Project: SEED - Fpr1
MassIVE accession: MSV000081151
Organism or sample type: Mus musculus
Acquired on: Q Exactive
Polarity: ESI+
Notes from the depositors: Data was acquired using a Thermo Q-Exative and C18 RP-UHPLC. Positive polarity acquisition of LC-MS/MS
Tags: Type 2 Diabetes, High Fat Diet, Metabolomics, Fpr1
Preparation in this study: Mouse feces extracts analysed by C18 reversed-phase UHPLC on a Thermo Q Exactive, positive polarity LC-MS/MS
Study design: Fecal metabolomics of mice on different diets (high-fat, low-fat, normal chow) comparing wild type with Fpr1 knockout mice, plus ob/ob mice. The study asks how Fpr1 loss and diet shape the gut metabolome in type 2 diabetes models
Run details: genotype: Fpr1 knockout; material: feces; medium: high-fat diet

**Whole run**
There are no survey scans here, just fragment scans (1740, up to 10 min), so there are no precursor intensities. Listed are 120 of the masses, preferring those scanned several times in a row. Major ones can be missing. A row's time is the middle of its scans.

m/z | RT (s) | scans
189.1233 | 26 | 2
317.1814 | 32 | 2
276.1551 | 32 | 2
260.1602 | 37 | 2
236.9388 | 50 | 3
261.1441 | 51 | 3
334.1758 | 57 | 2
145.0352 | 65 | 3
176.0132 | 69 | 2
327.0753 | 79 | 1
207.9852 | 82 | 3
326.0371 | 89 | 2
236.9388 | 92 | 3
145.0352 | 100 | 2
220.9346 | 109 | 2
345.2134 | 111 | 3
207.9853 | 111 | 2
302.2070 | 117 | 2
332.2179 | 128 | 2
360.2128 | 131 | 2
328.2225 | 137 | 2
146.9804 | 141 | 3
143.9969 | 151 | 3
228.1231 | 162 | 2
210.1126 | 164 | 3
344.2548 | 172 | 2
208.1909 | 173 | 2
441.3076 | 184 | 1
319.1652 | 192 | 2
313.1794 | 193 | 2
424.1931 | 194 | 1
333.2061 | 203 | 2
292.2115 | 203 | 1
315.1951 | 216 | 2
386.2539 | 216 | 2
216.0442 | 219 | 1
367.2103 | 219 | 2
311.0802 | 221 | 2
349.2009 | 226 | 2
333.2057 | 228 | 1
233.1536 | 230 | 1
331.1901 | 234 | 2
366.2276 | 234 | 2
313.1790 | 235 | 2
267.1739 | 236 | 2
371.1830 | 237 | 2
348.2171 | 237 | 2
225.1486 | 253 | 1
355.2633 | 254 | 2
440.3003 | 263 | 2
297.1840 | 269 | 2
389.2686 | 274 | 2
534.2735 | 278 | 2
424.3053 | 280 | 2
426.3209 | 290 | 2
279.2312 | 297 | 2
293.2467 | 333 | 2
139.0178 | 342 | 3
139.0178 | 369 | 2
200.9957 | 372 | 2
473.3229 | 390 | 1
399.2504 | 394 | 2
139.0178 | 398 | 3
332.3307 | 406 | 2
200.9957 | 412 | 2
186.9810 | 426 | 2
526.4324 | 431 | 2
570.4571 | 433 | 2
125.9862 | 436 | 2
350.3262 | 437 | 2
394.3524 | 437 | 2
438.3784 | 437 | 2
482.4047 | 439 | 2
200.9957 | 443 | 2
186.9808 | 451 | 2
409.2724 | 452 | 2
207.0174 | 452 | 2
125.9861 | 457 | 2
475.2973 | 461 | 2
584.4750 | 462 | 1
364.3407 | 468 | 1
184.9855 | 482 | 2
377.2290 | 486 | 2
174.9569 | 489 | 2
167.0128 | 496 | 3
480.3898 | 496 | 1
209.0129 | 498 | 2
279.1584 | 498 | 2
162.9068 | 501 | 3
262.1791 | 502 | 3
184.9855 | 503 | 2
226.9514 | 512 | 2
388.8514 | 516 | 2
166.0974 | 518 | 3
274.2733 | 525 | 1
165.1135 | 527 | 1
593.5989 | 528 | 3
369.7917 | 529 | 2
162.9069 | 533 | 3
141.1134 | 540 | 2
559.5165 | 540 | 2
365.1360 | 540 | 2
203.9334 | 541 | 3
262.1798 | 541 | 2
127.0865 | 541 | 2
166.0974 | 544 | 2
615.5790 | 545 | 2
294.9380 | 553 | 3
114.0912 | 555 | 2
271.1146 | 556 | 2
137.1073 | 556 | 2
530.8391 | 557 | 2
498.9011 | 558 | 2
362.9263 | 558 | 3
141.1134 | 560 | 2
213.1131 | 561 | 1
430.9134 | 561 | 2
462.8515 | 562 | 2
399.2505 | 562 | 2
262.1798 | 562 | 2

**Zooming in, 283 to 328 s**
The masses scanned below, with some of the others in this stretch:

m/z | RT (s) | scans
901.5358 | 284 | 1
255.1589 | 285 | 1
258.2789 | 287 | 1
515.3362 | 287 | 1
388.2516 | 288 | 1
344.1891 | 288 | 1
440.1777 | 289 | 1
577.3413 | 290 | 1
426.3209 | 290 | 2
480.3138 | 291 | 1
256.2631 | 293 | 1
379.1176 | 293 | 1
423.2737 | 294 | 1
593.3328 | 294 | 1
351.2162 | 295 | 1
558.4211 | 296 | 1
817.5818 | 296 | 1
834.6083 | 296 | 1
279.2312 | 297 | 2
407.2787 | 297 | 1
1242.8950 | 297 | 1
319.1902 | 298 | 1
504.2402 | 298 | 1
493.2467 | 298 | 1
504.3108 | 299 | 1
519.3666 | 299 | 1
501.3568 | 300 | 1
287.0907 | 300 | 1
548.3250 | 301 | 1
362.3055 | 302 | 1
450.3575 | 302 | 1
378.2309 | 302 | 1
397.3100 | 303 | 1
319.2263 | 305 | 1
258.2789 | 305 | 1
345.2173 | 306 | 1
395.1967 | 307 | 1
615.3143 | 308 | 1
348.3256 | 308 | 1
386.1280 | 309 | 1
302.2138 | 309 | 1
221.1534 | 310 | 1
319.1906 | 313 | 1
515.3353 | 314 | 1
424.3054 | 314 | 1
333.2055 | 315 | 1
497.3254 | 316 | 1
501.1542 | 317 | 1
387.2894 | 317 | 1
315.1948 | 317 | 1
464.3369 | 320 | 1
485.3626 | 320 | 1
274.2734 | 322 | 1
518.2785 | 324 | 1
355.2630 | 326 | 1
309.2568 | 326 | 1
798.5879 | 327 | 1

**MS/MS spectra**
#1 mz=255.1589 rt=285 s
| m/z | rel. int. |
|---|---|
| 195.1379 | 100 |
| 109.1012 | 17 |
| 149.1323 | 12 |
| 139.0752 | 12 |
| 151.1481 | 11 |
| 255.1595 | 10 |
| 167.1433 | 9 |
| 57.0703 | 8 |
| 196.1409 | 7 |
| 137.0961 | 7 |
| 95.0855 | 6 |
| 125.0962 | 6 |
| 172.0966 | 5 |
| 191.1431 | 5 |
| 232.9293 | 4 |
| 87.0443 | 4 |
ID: C14H23O4+; most likely C14H22O4 as [M+H]+. No structure assigned.
Assigned peaks: 255.1595: C14H23O4+ precursor; 195.1379: C12H19O2+ (C2H4O2 lost); 191.1431: C13H19O+ (CH2O2 + H2O lost); 167.1433: C11H19O+ (C3H4O3 lost); 151.1481: C11H19+; 149.1323: C11H17+; 139.0752: C8H11O2+; 137.0961: C9H13O+; 125.0962: C8H13O+; 109.1012: C8H13+; 95.0855: C7H11+; 87.0443: C4H7O2+; 57.0703: C4H9+

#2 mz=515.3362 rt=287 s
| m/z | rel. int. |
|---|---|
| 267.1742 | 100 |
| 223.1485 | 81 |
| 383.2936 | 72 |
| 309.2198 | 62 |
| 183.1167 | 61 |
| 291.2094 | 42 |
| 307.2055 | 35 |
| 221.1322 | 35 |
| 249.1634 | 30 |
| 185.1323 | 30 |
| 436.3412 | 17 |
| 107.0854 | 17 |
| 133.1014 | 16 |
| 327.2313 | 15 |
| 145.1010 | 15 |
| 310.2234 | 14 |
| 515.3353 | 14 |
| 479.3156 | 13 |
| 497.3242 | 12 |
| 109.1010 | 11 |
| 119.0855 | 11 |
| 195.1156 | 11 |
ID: Ion formula C31H47O6+; adduct and structure open.
Ranked candidates for C31H46O6 [M+H]+: 0.09 Poricoic acid I, C=C(C)C1CC=C2C(=CCC3(C)C(C(CCC(CO)=C(C)C)C(=O)O)C(O)CC23C)C1(C)CCC(=O)O; 0.04 poricoic acid D, C=C(C)C1CC=C2C(=CCC3(C)C(C(CCC(=C)C(C)(C)O)C(=O)O)C(O)CC23C)C1(C)CCC(=O)O; 0.87 other
Assigned peaks: 515.3353: C31H47O6+ precursor; 497.3242: C31H45O5+ (H2O lost); 479.3156: C31H43O4+ (2 H2O lost); 383.2936: C26H39O2+; 327.2313: C22H31O2+; 307.2055: C22H27O+; 267.1742: C19H23O+; 249.1634: C19H21+; 223.1485: C17H19+; 221.1322: C17H17+; 185.1323: C14H17+; 183.1167: C14H15+; 145.1010: C11H13+; 133.1014: C10H13+; 119.0855: C9H11+; 109.1010: C8H13+; 107.0854: C8H11+

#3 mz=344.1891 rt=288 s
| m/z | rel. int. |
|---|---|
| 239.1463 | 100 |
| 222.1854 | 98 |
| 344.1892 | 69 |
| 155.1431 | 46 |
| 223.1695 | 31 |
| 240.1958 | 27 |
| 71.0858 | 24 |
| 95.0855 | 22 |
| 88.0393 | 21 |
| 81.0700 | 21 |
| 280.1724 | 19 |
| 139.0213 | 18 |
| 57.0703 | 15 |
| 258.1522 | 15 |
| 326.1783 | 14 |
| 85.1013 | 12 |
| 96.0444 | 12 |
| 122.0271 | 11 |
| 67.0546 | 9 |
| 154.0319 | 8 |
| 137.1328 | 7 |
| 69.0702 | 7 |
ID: C17H30NO4S+; most likely C17H29NO4S as [M+H]+. No structure assigned.
Assigned peaks: 344.1892: C17H30NO4S+ precursor; 326.1783: C17H28NO3S+ (H2O lost); 280.1724: C16H26NOS+ (CH2O2 + H2O lost); 258.1522: C13H24NO2S+ (C4H6O2 lost); 240.1958: C14H26NO2+; 239.1463: C14H23OS+; 223.1695: C14H23O2+; 222.1854: C14H24NO+; 155.1431: C10H19O+; 154.0319: C7H8NOS+; 139.0213: C7H7OS+; 137.1328: C10H17+; 122.0271: C3H8NO2S+; 96.0444: C5H6NO+; 95.0855: C7H11+; 88.0393: C3H6NO2+; 85.1013: C6H13+; 81.0700: C6H9+; 71.0858: C5H11+; 69.0702: C5H9+; 67.0546: C5H7+; 57.0703: C4H9+

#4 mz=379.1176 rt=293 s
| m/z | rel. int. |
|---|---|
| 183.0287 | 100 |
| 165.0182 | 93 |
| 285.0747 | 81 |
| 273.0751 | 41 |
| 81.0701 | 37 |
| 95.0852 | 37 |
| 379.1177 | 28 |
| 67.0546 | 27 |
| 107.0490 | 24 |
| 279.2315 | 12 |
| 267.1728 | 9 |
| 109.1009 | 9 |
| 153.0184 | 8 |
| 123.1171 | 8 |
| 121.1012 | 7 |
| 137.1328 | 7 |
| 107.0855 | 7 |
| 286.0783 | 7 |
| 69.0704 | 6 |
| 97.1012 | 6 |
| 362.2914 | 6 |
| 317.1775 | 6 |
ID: C22H19O6+; most likely C22H18O6 as [M+H]+. No structure assigned.
Ranked candidates for C22H18O6 [M+H]+: 0.26 Phelligrin A, O=C1CC(c2ccc(O)cc2)Oc2cc(O)c(Cc3ccccc3O)c(O)c21; 0.05 O=C1CC(c2ccc(O)cc2)Oc2c(Cc3ccccc3O)c(O)cc(O)c21 (in silico); 0.69 other
Assigned peaks: 379.1177: C22H19O6+ precursor; 285.0747: C16H13O5+ (C6H6O lost); 273.0751: C15H13O5+; 183.0287: C8H7O5+; 165.0182: C8H5O4+; 153.0184: C7H5O4+; 107.0855: C8H11+; 107.0490: C7H7O+; 95.0852: C7H11+; 81.0701: C6H9+; 69.0704: C5H9+; 67.0546: C5H7+

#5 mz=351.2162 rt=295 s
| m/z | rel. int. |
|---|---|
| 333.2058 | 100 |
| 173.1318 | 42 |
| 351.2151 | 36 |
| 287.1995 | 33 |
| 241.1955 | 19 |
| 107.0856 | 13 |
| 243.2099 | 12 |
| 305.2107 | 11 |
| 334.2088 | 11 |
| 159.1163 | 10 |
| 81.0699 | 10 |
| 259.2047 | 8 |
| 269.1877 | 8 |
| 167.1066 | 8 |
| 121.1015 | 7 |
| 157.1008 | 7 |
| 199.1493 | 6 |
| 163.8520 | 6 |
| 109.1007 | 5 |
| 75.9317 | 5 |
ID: C20H31O5+; most likely C20H30O5 as [M+H]+. No structure assigned.
Assigned peaks: 351.2151: C20H31O5+ precursor; 333.2058: C20H29O4+ (H2O lost); 305.2107: C19H29O3+ (CH2O2 lost); 287.1995: C19H27O2+ (CH2O2 + H2O lost); 259.2047: C18H27O+ (C2H4O4 lost); 243.2099: C18H27+; 241.1955: C18H25+; 173.1318: C13H17+; 167.1066: C10H15O2+; 159.1163: C12H15+; 157.1008: C12H13+; 121.1015: C9H13+; 109.1007: C8H13+; 107.0856: C8H11+; 81.0699: C6H9+

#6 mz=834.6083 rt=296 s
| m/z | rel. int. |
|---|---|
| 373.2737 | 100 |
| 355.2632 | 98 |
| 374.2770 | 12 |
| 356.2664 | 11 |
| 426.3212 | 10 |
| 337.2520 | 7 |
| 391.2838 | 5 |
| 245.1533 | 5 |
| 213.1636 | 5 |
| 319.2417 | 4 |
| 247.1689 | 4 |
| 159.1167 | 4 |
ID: Ion formula probably C48H84NO10+.
Assigned peaks: 426.3212: C24H44NO5+; 391.2838: C24H39O4+; 373.2737: C24H37O3+; 355.2632: C24H35O2+; 337.2520: C24H33O+; 319.2417: C24H31+; 247.1689: C16H23O2+; 245.1533: C16H21O2+; 213.1636: C16H21+; 159.1167: C12H15+

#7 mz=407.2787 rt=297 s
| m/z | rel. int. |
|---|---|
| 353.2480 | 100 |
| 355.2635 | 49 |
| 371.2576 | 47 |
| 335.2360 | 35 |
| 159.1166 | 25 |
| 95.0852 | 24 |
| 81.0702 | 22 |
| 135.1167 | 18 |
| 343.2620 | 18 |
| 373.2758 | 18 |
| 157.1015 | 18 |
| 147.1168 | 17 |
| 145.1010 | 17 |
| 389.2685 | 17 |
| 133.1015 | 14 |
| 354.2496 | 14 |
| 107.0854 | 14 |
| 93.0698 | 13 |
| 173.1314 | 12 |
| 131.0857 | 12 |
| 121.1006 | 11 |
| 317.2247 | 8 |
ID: Level 3: C24H38O5 | [M+H]+ | C1(=O)C(O)C2CC(O)CCC2(C)C2CCC3(C)C(C(C)CCC(=O)O)CCC3C12 or isomer.
Assigned peaks: 389.2685: C24H37O4+ (H2O lost); 371.2576: C24H35O3+ (2 H2O lost); 353.2480: C24H33O2+ (3 H2O lost); 343.2620: C23H35O2+ (CH2O2 + H2O lost); 335.2360: C24H31O+; 159.1166: C12H15+; 157.1015: C12H13+; 147.1168: C11H15+; 145.1010: C11H13+; 135.1167: C10H15+; 133.1015: C10H13+; 131.0857: C10H11+; 121.1006: C9H13+; 107.0854: C8H11+; 95.0852: C7H11+; 93.0698: C7H9+; 81.0702: C6H9+

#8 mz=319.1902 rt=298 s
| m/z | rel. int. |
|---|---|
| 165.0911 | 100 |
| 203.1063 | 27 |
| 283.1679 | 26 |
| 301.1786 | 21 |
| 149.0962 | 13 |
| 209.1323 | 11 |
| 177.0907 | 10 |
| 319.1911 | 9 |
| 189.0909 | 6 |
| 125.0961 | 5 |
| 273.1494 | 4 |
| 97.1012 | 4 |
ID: Ion formula C19H27O4+; adduct and structure open.
Assigned peaks: 319.1911: C19H27O4+ precursor; 301.1786: C19H25O3+ (H2O lost); 273.1494: C17H21O3+ (C2H6O lost); 209.1323: C16H17+; 203.1063: C13H15O2+; 189.0909: C12H13O2+; 177.0907: C11H13O2+; 165.0911: C10H13O2+; 149.0962: C10H13O+; 125.0961: C8H13O+; 97.1012: C7H13+

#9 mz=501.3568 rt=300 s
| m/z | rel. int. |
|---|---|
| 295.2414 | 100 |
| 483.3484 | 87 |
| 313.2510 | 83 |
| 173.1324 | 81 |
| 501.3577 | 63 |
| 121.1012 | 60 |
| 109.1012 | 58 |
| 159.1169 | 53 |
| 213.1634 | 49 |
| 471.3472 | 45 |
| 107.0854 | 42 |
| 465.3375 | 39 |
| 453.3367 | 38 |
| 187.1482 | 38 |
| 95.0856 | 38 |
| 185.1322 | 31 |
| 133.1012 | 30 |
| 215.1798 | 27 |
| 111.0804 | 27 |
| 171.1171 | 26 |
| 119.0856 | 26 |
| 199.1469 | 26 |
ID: C31H49O5+; most likely C31H48O5 as [M+H]+. No structure assigned.
Assigned peaks: 501.3577: C31H49O5+ precursor; 483.3484: C31H47O4+ (H2O lost); 471.3472: C30H47O4+ (CH2O lost); 465.3375: C31H45O3+ (2 H2O lost); 453.3367: C30H45O3+ (CH4O2 lost); 295.2414: C22H31+; 215.1798: C16H23+; 213.1634: C16H21+; 187.1482: C14H19+; 185.1322: C14H17+; 173.1324: C13H17+; 171.1171: C13H15+; 159.1169: C12H15+; 133.1012: C10H13+; 121.1012: C9H13+; 119.0856: C9H11+; 111.0804: C7H11O+; 109.1012: C8H13+; 107.0854: C8H11+; 95.0856: C7H11+

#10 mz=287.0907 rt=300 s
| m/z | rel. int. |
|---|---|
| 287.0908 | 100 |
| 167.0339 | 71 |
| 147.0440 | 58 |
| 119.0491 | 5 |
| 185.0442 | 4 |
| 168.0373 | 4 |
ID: Sakuranetin, C16H14O5, [M+H]+, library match (level 2). SMILES COc1cc(O)c2c(c1)OC(c1ccc(O)cc1)CC2=O.
Assigned peaks: 287.0908: C16H15O5+ precursor; 167.0339: C8H7O4+; 147.0440: C9H7O2+; 119.0491: C8H7O+

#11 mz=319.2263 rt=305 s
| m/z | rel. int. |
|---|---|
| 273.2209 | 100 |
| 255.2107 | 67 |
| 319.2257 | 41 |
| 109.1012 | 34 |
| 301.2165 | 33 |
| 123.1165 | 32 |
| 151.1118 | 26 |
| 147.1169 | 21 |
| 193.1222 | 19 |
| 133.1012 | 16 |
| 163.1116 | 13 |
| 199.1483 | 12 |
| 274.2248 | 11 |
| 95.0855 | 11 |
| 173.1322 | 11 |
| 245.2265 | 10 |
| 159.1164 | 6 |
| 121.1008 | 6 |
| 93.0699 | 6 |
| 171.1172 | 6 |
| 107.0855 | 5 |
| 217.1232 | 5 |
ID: Ion formula C20H31O3+; adduct and structure open.
Assigned peaks: 319.2257: C20H31O3+ precursor; 301.2165: C20H29O2+ (H2O lost); 273.2209: C19H29O+ (CH2O2 lost); 255.2107: C19H27+ (CH2O2 + H2O lost); 245.2265: C18H29+ (C2H2O3 lost); 217.1232: C14H17O2+; 199.1483: C15H19+; 193.1222: C12H17O2+; 173.1322: C13H17+; 171.1172: C13H15+; 163.1116: C11H15O+; 159.1164: C12H15+; 151.1118: C10H15O+; 147.1169: C11H15+; 133.1012: C10H13+; 123.1165: C9H15+; 121.1008: C9H13+; 109.1012: C8H13+; 107.0855: C8H11+; 95.0855: C7H11+; 93.0699: C7H9+

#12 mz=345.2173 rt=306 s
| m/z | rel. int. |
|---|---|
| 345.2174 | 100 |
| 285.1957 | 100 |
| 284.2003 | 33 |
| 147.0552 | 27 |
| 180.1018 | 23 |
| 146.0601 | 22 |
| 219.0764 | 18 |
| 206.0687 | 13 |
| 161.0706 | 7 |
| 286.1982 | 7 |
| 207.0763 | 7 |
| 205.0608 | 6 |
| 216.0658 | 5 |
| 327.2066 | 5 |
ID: C20H29N2O3+; most likely C20H28N2O3 as [M+H]+. No structure assigned.
Assigned peaks: 345.2174: C20H29N2O3+ precursor; 327.2066: C20H27N2O2+ (H2O lost); 285.1957: C18H25N2O+ (C2H4O2 lost); 284.2003: C19H26NO+ (CH3NO2 lost); 219.0764: C11H11N2O3+; 216.0658: C12H10NO3+; 207.0763: C10H11N2O3+; 206.0687: C10H10N2O3+•; 205.0608: C10H9N2O3+; 180.1018: C10H14NO2+; 161.0706: C9H9N2O+; 147.0552: C8H7N2O+; 146.0601: C9H8NO+

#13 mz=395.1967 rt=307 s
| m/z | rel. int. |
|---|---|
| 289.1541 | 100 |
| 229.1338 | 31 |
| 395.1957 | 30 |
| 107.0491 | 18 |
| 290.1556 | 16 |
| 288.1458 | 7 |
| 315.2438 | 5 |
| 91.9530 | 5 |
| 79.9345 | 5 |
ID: C23H27N2O4+; most likely C23H26N2O4 as [M+H]+. No structure assigned.
Assigned peaks: 395.1957: C23H27N2O4+ precursor; 289.1541: C16H21N2O3+; 229.1338: C14H17N2O+; 107.0491: C7H7O+

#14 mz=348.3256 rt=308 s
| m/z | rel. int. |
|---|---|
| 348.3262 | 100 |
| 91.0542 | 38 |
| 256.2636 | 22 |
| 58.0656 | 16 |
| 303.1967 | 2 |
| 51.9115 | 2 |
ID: C23H42NO+; most likely C23H42NO as [M]+. No structure assigned.
Ranked candidates for C23H42NO [M]+: 0.18 C[N+](C)(CCCCCCCCCCCCCCO)Cc1ccccc1 (in silico); 0.82 other
Assigned peaks: 348.3262: C23H42NO+ precursor; 256.2636: C16H34NO+ (C7H8 lost); 91.0542: C7H7+; 58.0656: C3H8N+

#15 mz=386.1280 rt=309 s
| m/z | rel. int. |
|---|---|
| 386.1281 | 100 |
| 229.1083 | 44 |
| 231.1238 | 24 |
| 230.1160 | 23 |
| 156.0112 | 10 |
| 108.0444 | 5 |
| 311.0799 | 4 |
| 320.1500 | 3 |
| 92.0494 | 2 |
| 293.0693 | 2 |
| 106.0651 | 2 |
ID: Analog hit: Sulfapyrazole | Cc1cc(NS(=O)(=O)c2ccc(N)cc2)n(-c2ccccc2)n1 | [M+H]+ | delta +57.0215 | +C2H3NO. That gives C18H19N5O3S ([M+H]+). The scaffold is a hypothesis.
Assigned peaks: 386.1281: C18H20N5O3S+ precursor; 293.0693: C12H13N4O3S+ (C6H7N lost); 231.1238: C12H15N4O+; 230.1160: C12H14N4O+•; 229.1083: C12H13N4O+; 156.0112: C6H6NO2S+; 108.0444: C6H6NO+; 106.0651: C7H8N+; 92.0494: C6H6N+

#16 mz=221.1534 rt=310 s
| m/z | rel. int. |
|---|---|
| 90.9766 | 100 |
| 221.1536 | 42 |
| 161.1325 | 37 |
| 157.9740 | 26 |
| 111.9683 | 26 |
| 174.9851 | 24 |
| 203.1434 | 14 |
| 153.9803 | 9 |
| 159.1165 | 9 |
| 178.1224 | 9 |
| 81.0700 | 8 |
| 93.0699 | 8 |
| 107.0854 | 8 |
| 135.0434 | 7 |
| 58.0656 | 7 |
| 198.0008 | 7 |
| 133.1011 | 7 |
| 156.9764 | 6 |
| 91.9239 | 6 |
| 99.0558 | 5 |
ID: Ion formula probably C14H21O2+. Much of the strong signal is not assigned to this ion.

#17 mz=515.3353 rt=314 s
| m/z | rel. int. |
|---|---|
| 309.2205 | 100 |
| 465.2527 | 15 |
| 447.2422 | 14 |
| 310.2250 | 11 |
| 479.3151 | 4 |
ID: C31H47O6+; most likely C31H46O6 as [M+H]+. No structure assigned.
Assigned peaks: 479.3151: C31H43O4+ (2 H2O lost); 309.2205: C22H29O+

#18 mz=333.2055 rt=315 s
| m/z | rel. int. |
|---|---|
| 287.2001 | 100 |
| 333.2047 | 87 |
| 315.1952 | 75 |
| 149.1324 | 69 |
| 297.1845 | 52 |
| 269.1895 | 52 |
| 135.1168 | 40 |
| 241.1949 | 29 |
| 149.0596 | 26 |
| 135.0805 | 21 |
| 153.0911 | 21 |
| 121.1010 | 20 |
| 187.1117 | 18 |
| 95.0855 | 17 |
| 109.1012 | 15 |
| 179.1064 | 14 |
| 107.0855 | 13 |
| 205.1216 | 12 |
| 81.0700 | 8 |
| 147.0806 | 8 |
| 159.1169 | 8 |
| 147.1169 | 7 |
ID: C20H29O4+; most likely C20H28O4 as [M+H]+. No structure assigned.
Ranked candidates for C20H28O4 [M+H]+: 0.26 pinusolidic acid, C=C1CCC2C(C)(C(=O)O)CCCC2(C)C1CCC1=CCOC1=O; 0.07 CC1CCC2C3(C)CCCC2(OC3=O)C1(C)CCC1=CC(=O)OC1; 0.67 other
Assigned peaks: 333.2047: C20H29O4+ precursor; 315.1952: C20H27O3+ (H2O lost); 297.1845: C20H25O2+ (2 H2O lost); 287.2001: C19H27O2+ (CH2O2 lost); 269.1895: C19H25O+ (CH2O2 + H2O lost); 241.1949: C18H25+ (C2H4O4 lost); 205.1216: C13H17O2+; 187.1117: C13H15O+; 179.1064: C11H15O2+; 159.1169: C12H15+; 153.0911: C9H13O2+; 149.1324: C11H17+; 149.0596: C9H9O2+; 147.1169: C11H15+; 147.0806: C10H11O+; 135.1168: C10H15+; 135.0805: C9H11O+; 121.1010: C9H13+; 109.1012: C8H13+; 107.0855: C8H11+; 95.0855: C7H11+; 81.0700: C6H9+

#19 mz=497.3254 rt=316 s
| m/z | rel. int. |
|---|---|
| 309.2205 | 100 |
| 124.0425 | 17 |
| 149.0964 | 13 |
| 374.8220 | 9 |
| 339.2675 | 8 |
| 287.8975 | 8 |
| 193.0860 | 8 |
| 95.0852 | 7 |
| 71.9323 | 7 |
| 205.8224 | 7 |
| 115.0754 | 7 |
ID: Appears at about the same time as scan 17, and the two masses fit one molecule, C31H46O6, as [M+H]+ there and [M+H-H2O]+ here. The ion is then C31H45O5+.
Assigned peaks: 339.2675: C24H35O+; 309.2205: C22H29O+; 193.0860: C11H13O3+; 149.0964: C10H13O+; 115.0754: C6H11O2+; 95.0852: C7H11+

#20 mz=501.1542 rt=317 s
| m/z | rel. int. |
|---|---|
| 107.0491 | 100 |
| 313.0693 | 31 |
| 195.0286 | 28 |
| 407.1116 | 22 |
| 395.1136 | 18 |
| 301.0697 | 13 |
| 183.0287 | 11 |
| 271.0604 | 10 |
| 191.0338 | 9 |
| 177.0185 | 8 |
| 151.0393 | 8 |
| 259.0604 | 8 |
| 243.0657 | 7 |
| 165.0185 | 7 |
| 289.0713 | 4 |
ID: C29H25O8+; most likely C29H24O8 as [M+H]+. No structure assigned.
Ranked candidates for C29H24O8 [M+H]+: 0.13 gericudranin D, O=C1c2c(O)c(Cc3ccc(O)cc3)c(O)c(Cc3ccc(O)cc3)c2OC(c2ccc(O)cc2)C1O; 0.87 other
Assigned peaks: 407.1116: C23H19O7+ (C6H6O lost); 395.1136: C22H19O7+; 301.0697: C16H13O6+; 289.0713: C15H13O6+; 271.0604: C15H11O5+; 259.0604: C14H11O5+; 243.0657: C14H11O4+; 195.0286: C9H7O5+; 191.0338: C10H7O4+; 183.0287: C8H7O5+; 177.0185: C9H5O4+; 165.0185: C8H5O4+; 151.0393: C8H7O3+; 107.0491: C7H7O+

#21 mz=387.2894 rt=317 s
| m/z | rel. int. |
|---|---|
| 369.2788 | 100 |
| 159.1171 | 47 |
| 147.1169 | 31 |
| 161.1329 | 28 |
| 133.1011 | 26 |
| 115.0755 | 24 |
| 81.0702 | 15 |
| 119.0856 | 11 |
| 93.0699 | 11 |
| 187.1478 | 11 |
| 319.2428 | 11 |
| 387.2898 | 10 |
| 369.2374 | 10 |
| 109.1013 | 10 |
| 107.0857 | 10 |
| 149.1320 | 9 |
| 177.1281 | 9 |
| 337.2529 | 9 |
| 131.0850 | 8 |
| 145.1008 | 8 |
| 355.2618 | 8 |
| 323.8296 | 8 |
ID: Likely COC(=O)CCC(C)C1CCC2C3C(O)C(O)C4CC(O)CCC4(C)C3CCC12C or a close isomer (C25H42O5, [M+H-2H2O]+).
Ranked candidates: 0.22 COC(=O)CCC(C)C1CCC2C3C(O)C(O)C4CC(O)CCC4(C)C3CCC12C as [M+H-2H2O]+; 0.08 COC(=O)CCC(C)C1CCC2C3C(O)CC4(O)CC(O)CCC4(C)C3CCC12C as [M+H-2H2O]+; 0.04 COC(=O)CCC(C)C1CCC2C3CC(=O)C4CC(O)CCC4(C)C3CCC12C as [M+H-H2O]+; 0.66 other
Assigned peaks: 387.2898: C25H39O3+ precursor; 369.2788: C25H37O2+ (H2O lost); 355.2618: C24H35O2+ (CH4O lost); 337.2529: C24H33O+; 319.2428: C24H31+; 187.1478: C14H19+; 177.1281: C12H17O+; 161.1329: C12H17+; 159.1171: C12H15+; 149.1320: C11H17+; 147.1169: C11H15+; 145.1008: C11H13+; 133.1011: C10H13+; 131.0850: C10H11+; 119.0856: C9H11+; 115.0755: C6H11O2+; 109.1013: C8H13+; 107.0857: C8H11+; 93.0699: C7H9+; 81.0702: C6H9+

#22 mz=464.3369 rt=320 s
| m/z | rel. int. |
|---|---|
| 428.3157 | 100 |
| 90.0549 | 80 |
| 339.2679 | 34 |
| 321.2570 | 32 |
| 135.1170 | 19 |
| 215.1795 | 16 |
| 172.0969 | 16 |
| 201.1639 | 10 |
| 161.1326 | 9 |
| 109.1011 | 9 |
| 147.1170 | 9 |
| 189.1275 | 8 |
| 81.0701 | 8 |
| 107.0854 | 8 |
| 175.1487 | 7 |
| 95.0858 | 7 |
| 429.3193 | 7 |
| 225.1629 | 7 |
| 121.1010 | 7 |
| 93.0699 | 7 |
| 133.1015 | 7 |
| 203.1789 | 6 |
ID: Likely Ala-DCA, CC(NC(=O)CCC(C)C1CCC2C3CCC4CC(O)CCC4(C)C3CC(O)C12C)C(=O)O or a close isomer (C27H45NO5, [M+H]+).
Assigned peaks: 428.3157: C27H42NO3+ (2 H2O lost); 339.2679: C24H35O+; 321.2570: C24H33+; 225.1629: C17H21+; 215.1795: C16H23+; 203.1789: C15H23+; 201.1639: C15H21+; 189.1275: C13H17O+; 175.1487: C13H19+; 172.0969: C8H14NO3+; 161.1326: C12H17+; 147.1170: C11H15+; 135.1170: C10H15+; 133.1015: C10H13+; 121.1010: C9H13+; 109.1011: C8H13+; 107.0854: C8H11+; 95.0858: C7H11+; 93.0699: C7H9+; 90.0549: C3H8NO2+; 81.0701: C6H9+

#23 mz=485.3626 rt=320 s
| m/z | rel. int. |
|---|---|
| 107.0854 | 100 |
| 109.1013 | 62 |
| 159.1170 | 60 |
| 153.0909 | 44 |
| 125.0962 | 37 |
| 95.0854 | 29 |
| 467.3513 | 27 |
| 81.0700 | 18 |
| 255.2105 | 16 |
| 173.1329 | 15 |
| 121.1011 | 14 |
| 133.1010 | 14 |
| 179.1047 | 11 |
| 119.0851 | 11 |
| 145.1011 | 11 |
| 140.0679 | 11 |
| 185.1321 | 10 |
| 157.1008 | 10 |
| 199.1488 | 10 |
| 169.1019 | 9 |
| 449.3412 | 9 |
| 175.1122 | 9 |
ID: Ion formula C31H49O4+; adduct and structure open.
Assigned peaks: 467.3513: C31H47O3+ (H2O lost); 449.3412: C31H45O2+ (2 H2O lost); 255.2105: C19H27+; 199.1488: C15H19+; 185.1321: C14H17+; 175.1122: C12H15O+; 173.1329: C13H17+; 169.1019: C13H13+; 159.1170: C12H15+; 157.1008: C12H13+; 153.0909: C9H13O2+; 145.1011: C11H13+; 133.1010: C10H13+; 125.0962: C8H13O+; 121.1011: C9H13+; 119.0851: C9H11+; 109.1013: C8H13+; 107.0854: C8H11+; 95.0854: C7H11+; 81.0700: C6H9+

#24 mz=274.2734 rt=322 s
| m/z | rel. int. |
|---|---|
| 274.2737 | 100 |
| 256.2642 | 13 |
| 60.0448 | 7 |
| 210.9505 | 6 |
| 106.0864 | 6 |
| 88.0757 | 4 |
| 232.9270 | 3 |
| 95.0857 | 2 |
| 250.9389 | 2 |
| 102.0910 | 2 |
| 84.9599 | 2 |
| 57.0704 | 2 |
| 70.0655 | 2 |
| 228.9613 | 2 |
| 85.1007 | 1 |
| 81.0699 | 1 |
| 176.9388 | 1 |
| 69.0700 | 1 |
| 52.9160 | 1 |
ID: Ion formula C16H36NO2+; adduct and structure open.
Assigned peaks: 274.2737: C16H36NO2+ precursor; 256.2642: C16H34NO+ (H2O lost); 95.0857: C7H11+; 85.1007: C6H13+; 81.0699: C6H9+; 69.0700: C5H9+; 57.0704: C4H9+

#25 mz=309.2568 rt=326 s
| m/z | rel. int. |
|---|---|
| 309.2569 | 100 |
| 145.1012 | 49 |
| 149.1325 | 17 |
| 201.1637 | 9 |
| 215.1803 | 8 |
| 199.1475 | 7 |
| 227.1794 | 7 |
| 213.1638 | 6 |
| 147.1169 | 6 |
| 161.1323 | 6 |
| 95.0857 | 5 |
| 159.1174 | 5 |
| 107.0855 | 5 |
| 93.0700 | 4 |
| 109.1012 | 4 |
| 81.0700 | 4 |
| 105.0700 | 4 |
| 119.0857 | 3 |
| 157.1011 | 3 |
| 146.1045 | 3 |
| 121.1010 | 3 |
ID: Ion formula C23H33+; adduct and structure open. Possibly formed in the source.
Assigned peaks: 309.2569: C23H33+ precursor; 227.1794: C17H23+ (C6H10 lost); 215.1803: C16H23+ (C7H10 lost); 213.1638: C16H21+ (C7H12 lost); 201.1637: C15H21+; 199.1475: C15H19+; 161.1323: C12H17+; 159.1174: C12H15+; 157.1011: C12H13+; 149.1325: C11H17+; 147.1169: C11H15+; 145.1012: C11H13+; 121.1010: C9H13+; 119.0857: C9H11+; 109.1012: C8H13+; 107.0855: C8H11+; 105.0700: C8H9+; 95.0857: C7H11+; 93.0700: C7H9+; 81.0700: C6H9+

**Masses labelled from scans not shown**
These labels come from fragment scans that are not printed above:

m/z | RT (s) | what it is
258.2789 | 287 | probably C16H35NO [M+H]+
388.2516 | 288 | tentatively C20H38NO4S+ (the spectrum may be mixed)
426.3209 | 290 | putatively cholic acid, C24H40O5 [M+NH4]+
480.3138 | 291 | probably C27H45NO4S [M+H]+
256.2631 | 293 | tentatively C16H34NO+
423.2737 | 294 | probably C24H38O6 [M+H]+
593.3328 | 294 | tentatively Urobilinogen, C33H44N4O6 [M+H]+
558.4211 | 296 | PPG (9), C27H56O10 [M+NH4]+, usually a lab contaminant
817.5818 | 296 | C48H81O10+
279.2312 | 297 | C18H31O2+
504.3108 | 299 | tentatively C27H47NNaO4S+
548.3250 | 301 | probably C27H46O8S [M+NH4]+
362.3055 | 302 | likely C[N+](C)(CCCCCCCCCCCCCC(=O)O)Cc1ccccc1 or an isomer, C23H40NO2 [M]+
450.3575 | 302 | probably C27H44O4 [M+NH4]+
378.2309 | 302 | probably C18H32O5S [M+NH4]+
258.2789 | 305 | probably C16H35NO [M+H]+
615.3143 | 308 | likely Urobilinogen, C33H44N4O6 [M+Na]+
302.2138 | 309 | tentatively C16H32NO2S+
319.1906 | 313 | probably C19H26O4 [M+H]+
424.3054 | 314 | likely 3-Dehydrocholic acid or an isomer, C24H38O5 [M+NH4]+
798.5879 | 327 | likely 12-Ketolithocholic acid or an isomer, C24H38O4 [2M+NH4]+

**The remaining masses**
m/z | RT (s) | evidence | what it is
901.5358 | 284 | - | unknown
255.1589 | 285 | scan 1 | probably C14H22O4 [M+H]+
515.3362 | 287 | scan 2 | C31H47O6+
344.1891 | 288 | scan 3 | probably C17H29NO4S [M+H]+
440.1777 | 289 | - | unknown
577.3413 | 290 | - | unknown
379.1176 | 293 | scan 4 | probably C22H18O6 [M+H]+
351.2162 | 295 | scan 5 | probably C20H30O5 [M+H]+
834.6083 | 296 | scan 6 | tentatively C48H84NO10+
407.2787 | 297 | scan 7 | tentatively CC(CCC(=O)O)C1CCC2C3C(=O)C(O)C4CC(O)CCC4(C)C3CCC12C or an isomer, C24H38O5 [M+H]+
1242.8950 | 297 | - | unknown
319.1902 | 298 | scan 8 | C19H27O4+
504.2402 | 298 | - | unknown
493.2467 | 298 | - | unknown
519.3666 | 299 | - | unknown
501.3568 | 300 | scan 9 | probably C31H48O5 [M+H]+
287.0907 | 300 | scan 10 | putatively Sakuranetin, C16H14O5 [M+H]+
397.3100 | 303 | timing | probably [M+H-2H2O]+ of the molecule that gives 450.3575 (C27H44O4)
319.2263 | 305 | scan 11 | C20H31O3+
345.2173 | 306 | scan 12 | probably C20H28N2O3 [M+H]+
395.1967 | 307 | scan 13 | probably C23H26N2O4 [M+H]+
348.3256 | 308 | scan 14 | probably C23H42NO [M]+
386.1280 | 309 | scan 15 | probably C18H19N5O3S [M+H]+
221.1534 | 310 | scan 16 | tentatively C14H21O2+ (the spectrum may be mixed)
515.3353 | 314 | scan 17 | probably C31H46O6 [M+H]+
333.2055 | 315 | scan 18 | probably C20H28O4 [M+H]+
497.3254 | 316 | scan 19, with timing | probably [M+H-H2O]+ of the molecule that gives 515.3353 (C31H46O6)
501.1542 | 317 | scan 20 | probably C29H24O8 [M+H]+
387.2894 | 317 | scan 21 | likely COC(=O)CCC(C)C1CCC2C3C(O)C(O)C4CC(O)CCC4(C)C3CCC12C or an isomer, C25H42O5 [M+H-2H2O]+
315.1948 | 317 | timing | probably [M+H-H2O]+ of the molecule that gives 333.2055 (C20H28O4)
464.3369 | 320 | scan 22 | likely Ala-DCA or an isomer, C27H45NO5 [M+H]+
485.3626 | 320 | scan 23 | C31H49O4+
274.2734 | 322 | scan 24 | C16H36NO2+
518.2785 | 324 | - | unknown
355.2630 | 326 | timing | probably [M+H-2H2O]+ of the molecule that gives 798.5879 (likely 12-Ketolithocholic acid or an isomer)
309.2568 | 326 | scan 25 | probably C23H33+

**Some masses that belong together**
- At 302 s, 2 masses probably come from one molecule, C27H44O4: 450.3575 [M+NH4]+ and 397.3100 [M+H-2H2O]+.
- At 314 s, 2 masses probably come from one molecule, C31H46O6: 515.3353 [M+H]+ and 497.3254 [M+H-H2O]+.
- At 315 s, 2 masses probably come from one molecule, C20H28O4: 333.2055 [M+H]+ and 315.1948 [M+H-H2O]+.
- At 327 s, 2 masses probably come from one molecule, likely 12-Ketolithocholic acid or an isomer (C24H38O4): 798.5879 [2M+NH4]+ and 355.2630 [M+H-2H2O]+.